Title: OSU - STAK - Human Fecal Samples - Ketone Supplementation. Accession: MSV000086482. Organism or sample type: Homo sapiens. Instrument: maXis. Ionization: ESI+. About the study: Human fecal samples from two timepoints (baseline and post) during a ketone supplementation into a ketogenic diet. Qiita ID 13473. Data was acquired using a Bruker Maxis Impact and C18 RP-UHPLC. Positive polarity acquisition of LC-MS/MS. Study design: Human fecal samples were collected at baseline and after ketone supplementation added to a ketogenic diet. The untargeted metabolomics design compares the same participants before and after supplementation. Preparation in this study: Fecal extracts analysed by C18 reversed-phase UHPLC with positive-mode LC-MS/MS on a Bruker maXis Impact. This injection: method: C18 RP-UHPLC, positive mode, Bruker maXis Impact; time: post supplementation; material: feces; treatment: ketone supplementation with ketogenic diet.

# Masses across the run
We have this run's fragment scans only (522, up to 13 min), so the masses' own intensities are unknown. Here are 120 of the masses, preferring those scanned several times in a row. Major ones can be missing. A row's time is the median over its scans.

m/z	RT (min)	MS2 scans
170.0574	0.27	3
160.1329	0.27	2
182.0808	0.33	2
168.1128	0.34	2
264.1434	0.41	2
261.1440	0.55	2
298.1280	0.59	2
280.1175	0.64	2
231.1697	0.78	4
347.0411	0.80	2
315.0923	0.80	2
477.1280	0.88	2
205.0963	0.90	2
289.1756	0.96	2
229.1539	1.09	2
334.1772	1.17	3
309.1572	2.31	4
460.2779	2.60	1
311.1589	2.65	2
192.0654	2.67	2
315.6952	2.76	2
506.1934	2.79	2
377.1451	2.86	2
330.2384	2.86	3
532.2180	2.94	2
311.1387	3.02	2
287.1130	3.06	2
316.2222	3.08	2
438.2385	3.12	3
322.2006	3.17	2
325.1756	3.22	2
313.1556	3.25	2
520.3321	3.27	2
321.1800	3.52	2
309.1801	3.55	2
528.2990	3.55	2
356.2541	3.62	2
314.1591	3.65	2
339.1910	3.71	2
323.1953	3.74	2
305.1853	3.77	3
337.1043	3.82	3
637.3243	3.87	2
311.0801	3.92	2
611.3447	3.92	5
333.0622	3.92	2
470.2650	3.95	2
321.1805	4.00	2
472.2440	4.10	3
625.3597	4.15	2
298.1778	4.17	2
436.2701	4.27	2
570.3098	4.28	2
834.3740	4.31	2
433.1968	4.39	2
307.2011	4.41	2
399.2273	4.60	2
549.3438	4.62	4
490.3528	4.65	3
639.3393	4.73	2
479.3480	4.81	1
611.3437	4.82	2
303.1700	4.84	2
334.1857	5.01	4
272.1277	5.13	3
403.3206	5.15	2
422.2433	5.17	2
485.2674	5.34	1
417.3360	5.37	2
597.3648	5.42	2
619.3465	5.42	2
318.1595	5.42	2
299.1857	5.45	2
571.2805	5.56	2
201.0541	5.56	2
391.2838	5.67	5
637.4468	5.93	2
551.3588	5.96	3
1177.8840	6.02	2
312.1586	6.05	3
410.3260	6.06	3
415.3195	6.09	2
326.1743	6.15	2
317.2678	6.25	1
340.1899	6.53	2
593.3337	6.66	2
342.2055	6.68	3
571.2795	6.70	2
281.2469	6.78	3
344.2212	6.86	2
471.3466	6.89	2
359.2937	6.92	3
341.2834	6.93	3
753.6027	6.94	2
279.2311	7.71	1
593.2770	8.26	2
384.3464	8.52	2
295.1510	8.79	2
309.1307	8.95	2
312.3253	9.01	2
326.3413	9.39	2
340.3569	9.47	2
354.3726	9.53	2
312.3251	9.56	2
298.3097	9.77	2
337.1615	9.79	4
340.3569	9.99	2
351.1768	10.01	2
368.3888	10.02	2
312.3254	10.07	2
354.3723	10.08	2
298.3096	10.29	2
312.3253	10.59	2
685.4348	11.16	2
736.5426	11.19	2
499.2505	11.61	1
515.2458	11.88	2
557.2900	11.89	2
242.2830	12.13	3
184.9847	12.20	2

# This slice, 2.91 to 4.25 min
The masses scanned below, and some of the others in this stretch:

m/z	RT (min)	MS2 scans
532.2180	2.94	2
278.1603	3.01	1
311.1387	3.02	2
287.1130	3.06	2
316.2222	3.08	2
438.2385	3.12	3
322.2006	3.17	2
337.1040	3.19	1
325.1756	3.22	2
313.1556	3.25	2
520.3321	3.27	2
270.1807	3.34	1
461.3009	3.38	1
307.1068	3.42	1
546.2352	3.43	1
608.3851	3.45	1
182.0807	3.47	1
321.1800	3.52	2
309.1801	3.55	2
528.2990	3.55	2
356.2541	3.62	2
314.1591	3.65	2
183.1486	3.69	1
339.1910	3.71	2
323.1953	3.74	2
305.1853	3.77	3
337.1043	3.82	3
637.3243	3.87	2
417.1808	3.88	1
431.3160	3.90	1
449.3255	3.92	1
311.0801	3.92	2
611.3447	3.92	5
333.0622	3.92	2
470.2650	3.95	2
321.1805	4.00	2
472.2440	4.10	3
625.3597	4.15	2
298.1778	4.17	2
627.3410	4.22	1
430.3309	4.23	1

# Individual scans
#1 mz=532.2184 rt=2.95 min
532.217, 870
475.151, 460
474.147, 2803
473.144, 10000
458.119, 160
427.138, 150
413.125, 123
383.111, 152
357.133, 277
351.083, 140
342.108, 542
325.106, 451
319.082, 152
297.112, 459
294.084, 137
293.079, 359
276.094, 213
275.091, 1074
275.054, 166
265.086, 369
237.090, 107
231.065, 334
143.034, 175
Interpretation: Tentative formulas, best first: C27H34NO10+, score 0.14.

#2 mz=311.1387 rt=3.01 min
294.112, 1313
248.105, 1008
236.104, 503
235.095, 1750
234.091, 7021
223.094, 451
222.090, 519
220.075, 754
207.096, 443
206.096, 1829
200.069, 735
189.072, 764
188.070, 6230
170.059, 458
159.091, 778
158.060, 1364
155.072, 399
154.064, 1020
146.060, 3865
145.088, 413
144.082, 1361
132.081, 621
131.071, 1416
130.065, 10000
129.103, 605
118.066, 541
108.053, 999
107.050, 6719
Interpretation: [M+H]+ of C18H18N2O3; a weak lead is O=C(O)C(Cc1c[nH]c2ccccc12)NCc1ccc(O)cc1 or something close to it. (p = 0.51).
Fragment ions:
  294.112 C18H16NO3+ loss of NH3
  234.091 C16H12NO+ loss of C2H7NO2
  220.075 C15H10NO+ loss of C3H9NO2
  206.096 C15H12N+ loss of C3H7NO3
  188.070 C11H10NO2+ loss of C7H9NO
  170.059 C11H8NO+ loss of C7H11NO2
  158.060 C10H8NO+ loss of C8H11NO2
  146.060 C9H8NO+ loss of C9H11NO2
  144.082 C10H10N+ loss of C8H9NO3
  132.081 C9H10N+ loss of C9H9NO3
  130.065 C9H8N+ loss of C9H11NO3
  129.103 C6H13N2O+ loss of C12H6O2
  107.050 C7H7O+
Possible structures for C18H18N2O3 [M+H]+ (probability):
  O=C(O)C(Cc1c[nH]c2ccccc12)NCc1ccc(O)cc1 (0.28)
  O=C(O)C(Cc1c[nH]c2ccccc12)NCc1ccccc1O (0.04)
  not listed (0.68)

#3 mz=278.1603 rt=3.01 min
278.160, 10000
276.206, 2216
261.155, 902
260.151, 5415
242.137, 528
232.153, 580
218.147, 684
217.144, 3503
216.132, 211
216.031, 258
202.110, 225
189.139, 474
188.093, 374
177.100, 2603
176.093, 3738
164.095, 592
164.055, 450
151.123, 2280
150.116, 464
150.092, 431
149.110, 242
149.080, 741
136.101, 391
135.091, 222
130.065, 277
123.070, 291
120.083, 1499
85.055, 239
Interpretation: [M+H]+ of C13H19N5O2; a weak lead is CCc1nc2ncnn2c(N)c1CCCCCC(=O)O or something close to it. (p = 0.50).
Fragment ions:
  278.160 C13H20N5O2+ (precursor)
  260.151 C13H18N5O+ loss of H2O
  217.144 C12H17N4+ loss of CH3NO2
  189.139 C12H17N2+ loss of CH3N3O2
  188.093 C9H10N5+ loss of C4H10O2
  177.100 C8H11N5+•
  176.093 C8H10N5+ loss of C5H10O2
  164.095 C9H12N2O+•
  151.123 C9H15N2+ loss of C4H5N3O2
  150.092 C9H12NO+ loss of C4H8N4O
  135.091 C8H11N2+ loss of C5H9N3O2
  130.065 C9H8N+ loss of C4H12N4O2
Possible structures for C13H19N5O2 [M+H]+ (probability):
  CCc1nc2ncnn2c(N)c1CCCCCC(=O)O (0.40)
  Cc1nc(N2CCC(O)C(C)(O)C2)c2cnn(C)c2n1 (0.03)
  not listed (0.57)

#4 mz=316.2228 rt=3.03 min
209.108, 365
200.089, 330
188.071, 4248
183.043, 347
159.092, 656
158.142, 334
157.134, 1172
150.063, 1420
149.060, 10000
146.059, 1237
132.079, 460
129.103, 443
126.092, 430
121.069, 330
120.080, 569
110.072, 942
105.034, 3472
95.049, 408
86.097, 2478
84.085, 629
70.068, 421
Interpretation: Ion formula probably C15H30N3O4+. (p = 0.61).
Fragment ions:
  159.092 C10H11N2+
  157.134 C8H17N2O+ loss of C7H13NO3
  149.060 C9H9O2+
  146.059 C9H8NO+
  129.103 C6H13N2O+ loss of C9H17NO3
  126.092 C7H12NO+ loss of C8H18N2O3
  110.072 C5H8N3+
  105.034 C7H5O+
  95.049 C6H7O+
  86.097 C5H12N+

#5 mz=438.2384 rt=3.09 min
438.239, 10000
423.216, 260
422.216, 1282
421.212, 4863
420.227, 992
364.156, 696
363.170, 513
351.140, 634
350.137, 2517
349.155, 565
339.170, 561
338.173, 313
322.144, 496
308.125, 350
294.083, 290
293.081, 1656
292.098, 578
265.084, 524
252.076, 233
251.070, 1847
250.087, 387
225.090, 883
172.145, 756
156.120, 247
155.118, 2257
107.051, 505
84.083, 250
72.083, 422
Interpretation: Tentative: Lunarine (C25H31N3O4, [M+H]+), O=C1CCC23C=CC(O)=NCCCCNCCCN=C(O)C=Cc4ccc(c2c4)OC3C1, or a close isomer.
Fragment ions:
  438.239 C25H32N3O4+ (precursor)
  421.212 C25H29N2O4+ loss of NH3
  420.227 C25H30N3O3+ loss of H2O
  364.156 C22H22NO4+ loss of C3H10N2
  363.170 C22H23N2O3+ loss of C3H9NO
  350.137 C21H20NO4+ loss of C4H12N2
  349.155 C21H21N2O3+ loss of C4H11NO
  339.170 C20H23N2O3+ loss of C5H9NO
  338.173 C21H24NO3+ loss of C4H8N2O
  293.081 C18H13O4+ loss of C7H19N3
  292.098 C18H14NO3+ loss of C7H18N2O
  265.084 C15H11N3O2+•
  251.070 C16H11O3+ loss of C9H21N3O
  225.090 C15H13O2+
  172.145 C8H18N3O+
  155.118 C8H15N2O+

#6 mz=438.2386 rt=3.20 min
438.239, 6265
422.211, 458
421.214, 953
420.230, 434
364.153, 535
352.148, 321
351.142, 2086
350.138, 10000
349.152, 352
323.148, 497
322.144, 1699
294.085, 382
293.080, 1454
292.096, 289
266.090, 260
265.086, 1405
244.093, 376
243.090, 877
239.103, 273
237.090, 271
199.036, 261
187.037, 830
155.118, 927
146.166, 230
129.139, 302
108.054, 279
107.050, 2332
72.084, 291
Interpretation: Tentatively Lunarine, O=C1CCC23C=CC(=O)NCCCCNCCCNC(=O)C=Cc4ccc(c2c4)OC3C1 (C25H31N3O4, [M+H]+). (p = 0.52).
Fragment ions:
  438.239 C25H32N3O4+ (precursor)
  421.214 C25H29N2O4+ loss of NH3
  420.230 C25H30N3O3+ loss of H2O
  364.153 C22H22NO4+ loss of C3H10N2
  350.138 C21H20NO4+ loss of C4H12N2
  322.144 C20H20NO3+ loss of C5H12N2O
  293.080 C18H13O4+ loss of C7H19N3
  265.086 C17H13O3+ loss of C8H19N3O
  155.118 C8H15N2O+
Possible structures for C25H31N3O4 [M+H]+ (probability):
  Lunarine, O=C1CCC23C=CC(=O)NCCCCNCCCNC(=O)C=Cc4ccc(c2c4)OC3C1 (0.52)
  O=C1CCC23C=CC(=O)NCCCNCCCCNC(=O)C=Cc4ccc(c2c4)OC3C1 (0.07)
  not listed (0.41)

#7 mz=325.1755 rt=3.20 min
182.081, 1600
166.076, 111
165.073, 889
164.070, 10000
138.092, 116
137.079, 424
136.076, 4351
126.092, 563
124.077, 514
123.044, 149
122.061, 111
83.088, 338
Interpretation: Ion formula probably C16H25N2O5+. The call may need more than this one scan. (p = 0.72).
Fragment ions:
  182.081 C9H12NO3+ loss of C7H13NO2
  164.070 C9H10NO2+ loss of C7H15NO3
  136.076 C8H10NO+ loss of C8H15NO4
  126.092 C7H12NO+ loss of C9H13NO4

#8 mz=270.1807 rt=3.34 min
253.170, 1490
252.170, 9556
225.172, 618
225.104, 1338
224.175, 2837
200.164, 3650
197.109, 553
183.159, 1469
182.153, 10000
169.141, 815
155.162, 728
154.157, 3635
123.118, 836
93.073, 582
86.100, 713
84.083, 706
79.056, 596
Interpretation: Ion formula probably C13H24N3O3+. The call may need more than this one scan. (p = 0.67).
Fragment ions:
  252.170 C13H22N3O2+ loss of H2O
  224.175 C12H22N3O+ loss of CH2O2
  200.164 C11H22NO2+ loss of C2H2N2O
  182.153 C11H20NO+ loss of C2H4N2O2

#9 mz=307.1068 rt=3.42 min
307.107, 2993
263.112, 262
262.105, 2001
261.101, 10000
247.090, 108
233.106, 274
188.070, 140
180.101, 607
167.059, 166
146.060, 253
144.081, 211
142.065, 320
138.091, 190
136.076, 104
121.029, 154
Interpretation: Ion C18H15N2O3+, likely [M+H]+ of C18H14N2O3; structure open. (p = 0.93).
Fragment ions:
  307.107 C18H15N2O3+ (precursor)
  261.101 C17H13N2O+ loss of CH2O2

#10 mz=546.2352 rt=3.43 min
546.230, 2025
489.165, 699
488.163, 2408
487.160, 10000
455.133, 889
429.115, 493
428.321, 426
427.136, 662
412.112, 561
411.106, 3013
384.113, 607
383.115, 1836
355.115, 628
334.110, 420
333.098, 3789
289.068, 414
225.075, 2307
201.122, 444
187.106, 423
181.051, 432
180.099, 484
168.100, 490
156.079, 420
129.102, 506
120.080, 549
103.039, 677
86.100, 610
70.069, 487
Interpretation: By mass alone: 120.080 C8H10N+, 103.039 C4H7O3+.

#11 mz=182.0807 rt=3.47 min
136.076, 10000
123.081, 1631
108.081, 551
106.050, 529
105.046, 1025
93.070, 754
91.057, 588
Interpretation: The ion is C9H12NO3+. (p = 1.00).
Fragment ions:
  136.076 C8H10NO+ loss of CH2O2
  123.081 C8H11O+ loss of CHNO2
  108.081 C7H10N+ loss of C2H2O3
  106.050 C3H8NO3+ loss of C6H4
  93.070 C7H9+ loss of C2H3NO3

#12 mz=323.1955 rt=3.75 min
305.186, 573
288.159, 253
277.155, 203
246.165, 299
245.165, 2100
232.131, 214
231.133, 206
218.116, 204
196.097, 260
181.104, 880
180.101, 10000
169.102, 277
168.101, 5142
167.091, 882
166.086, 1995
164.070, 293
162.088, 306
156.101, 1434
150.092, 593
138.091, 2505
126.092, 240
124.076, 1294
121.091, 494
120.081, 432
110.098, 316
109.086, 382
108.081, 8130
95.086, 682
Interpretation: Ion formula probably C17H27N2O4+. (p = 0.64).
Fragment ions:
  305.186 C17H25N2O3+ loss of H2O
  245.165 C15H21N2O+ loss of C2H6O3
  180.101 C10H14NO2+ loss of C7H13NO2
  168.101 C9H14NO2+ loss of C8H13NO2
  166.086 C9H12NO2+ loss of C8H15NO2
  150.092 C9H12NO+ loss of C8H15NO3
  138.091 C8H12NO+ loss of C9H15NO3
  124.076 C7H10NO+ loss of C10H17NO3
  120.081 C8H10N+
  108.081 C7H10N+
  95.086 C7H11+

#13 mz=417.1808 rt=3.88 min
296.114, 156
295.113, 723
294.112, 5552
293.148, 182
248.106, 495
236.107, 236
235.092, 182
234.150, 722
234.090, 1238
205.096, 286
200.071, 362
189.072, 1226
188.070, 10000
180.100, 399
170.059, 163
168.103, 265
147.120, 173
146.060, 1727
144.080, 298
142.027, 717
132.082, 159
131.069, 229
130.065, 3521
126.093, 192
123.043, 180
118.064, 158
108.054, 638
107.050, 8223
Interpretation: Ion C25H25N2O4+, likely [M+H]+ of C25H24N2O4; structure open. (p = 0.99).
Fragment ions:
  294.112 C18H16NO3+ loss of C7H9NO
  248.106 C17H14NO+ loss of C8H11NO3
  234.090 C13H14O4+•
  188.070 C11H10NO2+
  146.060 C9H8NO+
  130.065 C9H8N+
  107.050 C7H7O+

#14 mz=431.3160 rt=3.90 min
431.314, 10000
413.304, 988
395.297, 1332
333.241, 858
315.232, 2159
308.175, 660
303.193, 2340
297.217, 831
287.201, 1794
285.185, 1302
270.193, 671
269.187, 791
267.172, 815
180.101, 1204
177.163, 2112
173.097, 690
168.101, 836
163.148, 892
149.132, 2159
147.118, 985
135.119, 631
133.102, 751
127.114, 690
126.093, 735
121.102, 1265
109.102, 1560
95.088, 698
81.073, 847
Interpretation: Ion formula probably C27H43O4+.

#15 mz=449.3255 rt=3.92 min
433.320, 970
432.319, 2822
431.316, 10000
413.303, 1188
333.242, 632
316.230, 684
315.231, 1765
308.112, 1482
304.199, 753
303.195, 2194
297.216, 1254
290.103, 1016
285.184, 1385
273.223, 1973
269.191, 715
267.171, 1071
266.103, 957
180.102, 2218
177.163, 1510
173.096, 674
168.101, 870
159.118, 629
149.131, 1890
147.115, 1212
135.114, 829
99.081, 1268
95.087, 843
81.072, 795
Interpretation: The ion is C27H45O5+. (p = 0.96).
Fragment ions:
  431.316 C27H43O4+ loss of H2O
  413.303 C27H41O3+ loss of 2 H2O
  333.242 C21H33O3+ loss of C6H12O2
  315.231 C21H31O2+ loss of C6H14O3
  303.195 C19H27O3+ loss of C8H18O2
  177.163 C13H21+
  173.096 C12H13O+
  159.118 C12H15+
  149.131 C11H17+
  99.081 C6H11O+

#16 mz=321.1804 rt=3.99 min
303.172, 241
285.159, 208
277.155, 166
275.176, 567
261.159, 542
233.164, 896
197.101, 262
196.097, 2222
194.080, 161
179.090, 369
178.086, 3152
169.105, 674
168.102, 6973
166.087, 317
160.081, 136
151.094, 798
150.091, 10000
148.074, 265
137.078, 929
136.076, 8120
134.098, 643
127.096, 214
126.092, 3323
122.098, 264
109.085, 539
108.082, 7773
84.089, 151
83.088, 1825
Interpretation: Ion C17H25N2O4+, likely [M+H]+ of C17H24N2O4; structure open. (p = 0.91).
Fragment ions:
  275.176 C16H23N2O2+ loss of CH2O2
  261.159 C15H21N2O2+ loss of C2H4O2
  233.164 C14H21N2O+ loss of C3H4O3
  196.097 C10H14NO3+ loss of C7H11NO
  178.086 C10H12NO2+ loss of C7H13NO2
  168.102 C9H14NO2+ loss of C8H11NO2
  150.091 C9H12NO+ loss of C8H13NO3
  136.076 C8H10NO+ loss of C9H15NO3
  126.092 C7H12NO+ loss of C10H13NO3
  108.082 C7H10N+

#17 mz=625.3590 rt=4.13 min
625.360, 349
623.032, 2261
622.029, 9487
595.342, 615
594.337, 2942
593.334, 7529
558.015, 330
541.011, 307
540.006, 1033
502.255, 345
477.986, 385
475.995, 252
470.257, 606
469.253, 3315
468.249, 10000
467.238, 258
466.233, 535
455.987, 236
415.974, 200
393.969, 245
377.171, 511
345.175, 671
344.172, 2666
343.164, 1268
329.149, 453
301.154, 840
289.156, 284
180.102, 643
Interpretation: Ion C34H49N4O7+, likely [M+H]+ of C34H48N4O7; structure open. (p = 0.94).
Fragment ions:
  625.360 C34H49N4O7+ (precursor)
  593.334 C33H45N4O6+ loss of CH4O
  468.249 C26H34N3O5+ loss of C8H15NO2
  466.233 C26H32N3O5+ loss of C8H17NO2
  377.171 C19H25N2O6+
  344.172 C19H24N2O4+•
  343.164 C19H23N2O4+
  329.149 C18H21N2O4+
  301.154 C17H21N2O3+
  180.102 C10H14NO2+

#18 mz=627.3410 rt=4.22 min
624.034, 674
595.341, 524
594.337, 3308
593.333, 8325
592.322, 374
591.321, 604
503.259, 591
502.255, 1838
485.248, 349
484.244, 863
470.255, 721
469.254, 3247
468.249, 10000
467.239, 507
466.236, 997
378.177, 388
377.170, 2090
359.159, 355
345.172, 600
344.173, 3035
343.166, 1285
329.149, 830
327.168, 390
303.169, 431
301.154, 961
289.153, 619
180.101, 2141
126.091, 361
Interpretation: Ion C33H47N4O8+, likely [M+H]+ of C33H46N4O8; structure open. (p = 0.74).
Fragment ions:
  502.255 C26H36N3O7+ loss of C7H11NO
  484.244 C26H34N3O6+ loss of C7H13NO2
  468.249 C26H34N3O5+ loss of C7H13NO3
  467.239 C23H35N2O8+ loss of C10H12N2
  377.170 C19H25N2O6+
  344.173 C19H24N2O4+•
  343.166 C19H23N2O4+
  329.149 C18H21N2O4+
  303.169 C17H23N2O3+
  301.154 C17H21N2O3+
  289.153 C16H21N2O3+
  180.101 C10H14NO2+

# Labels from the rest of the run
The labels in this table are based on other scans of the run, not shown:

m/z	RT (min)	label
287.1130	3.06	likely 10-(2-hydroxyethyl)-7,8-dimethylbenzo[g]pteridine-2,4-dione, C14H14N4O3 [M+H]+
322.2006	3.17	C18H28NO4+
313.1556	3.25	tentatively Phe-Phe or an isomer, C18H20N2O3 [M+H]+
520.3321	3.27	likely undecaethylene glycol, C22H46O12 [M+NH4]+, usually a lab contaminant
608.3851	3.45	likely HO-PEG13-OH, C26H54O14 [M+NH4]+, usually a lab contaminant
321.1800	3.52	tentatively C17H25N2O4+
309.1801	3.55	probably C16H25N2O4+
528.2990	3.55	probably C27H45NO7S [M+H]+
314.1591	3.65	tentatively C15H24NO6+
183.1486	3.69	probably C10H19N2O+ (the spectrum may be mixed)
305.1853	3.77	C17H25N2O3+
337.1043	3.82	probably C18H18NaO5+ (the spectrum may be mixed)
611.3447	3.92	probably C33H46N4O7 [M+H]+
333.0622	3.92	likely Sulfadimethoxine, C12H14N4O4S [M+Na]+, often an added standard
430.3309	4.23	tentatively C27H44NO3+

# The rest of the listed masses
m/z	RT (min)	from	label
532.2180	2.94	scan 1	unlabelled
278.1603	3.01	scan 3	tentatively CCc1nc2ncnn2c(N)c1CCCCCC(=O)O or an isomer, C13H19N5O2 [M+H]+
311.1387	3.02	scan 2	tentatively O=C(O)C(Cc1c[nH]c2ccccc12)NCc1ccc(O)cc1 or an isomer, C18H18N2O3 [M+H]+
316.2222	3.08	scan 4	tentatively C15H30N3O4+
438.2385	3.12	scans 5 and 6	tentatively Lunarine or an isomer, C25H31N3O4 [M+H]+
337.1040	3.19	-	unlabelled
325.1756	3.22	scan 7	tentatively C16H25N2O5+
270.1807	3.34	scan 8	tentatively C13H24N3O3+
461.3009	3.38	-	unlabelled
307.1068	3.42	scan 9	probably C18H14N2O3 [M+H]+
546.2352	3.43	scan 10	unlabelled
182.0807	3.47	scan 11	C9H12NO3+
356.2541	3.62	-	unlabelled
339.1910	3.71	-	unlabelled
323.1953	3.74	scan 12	tentatively C17H27N2O4+
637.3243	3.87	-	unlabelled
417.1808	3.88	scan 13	probably C25H24N2O4 [M+H]+
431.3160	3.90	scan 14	tentatively C27H43O4+
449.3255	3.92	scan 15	C27H45O5+
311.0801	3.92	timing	probably [M+H]+ of the molecule that gives 333.0622 (likely Sulfadimethoxine), often an added standard
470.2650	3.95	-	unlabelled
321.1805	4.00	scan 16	probably C17H24N2O4 [M+H]+
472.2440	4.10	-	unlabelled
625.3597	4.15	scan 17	probably C34H48N4O7 [M+H]+
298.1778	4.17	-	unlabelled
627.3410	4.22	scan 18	probably C33H46N4O8 [M+H]+

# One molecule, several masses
- At 3.92 min, 2 masses probably come from one molecule, likely Sulfadimethoxine (C12H14N4O4S), often an added standard: 333.0622 [M+Na]+ and 311.0801 [M+H]+.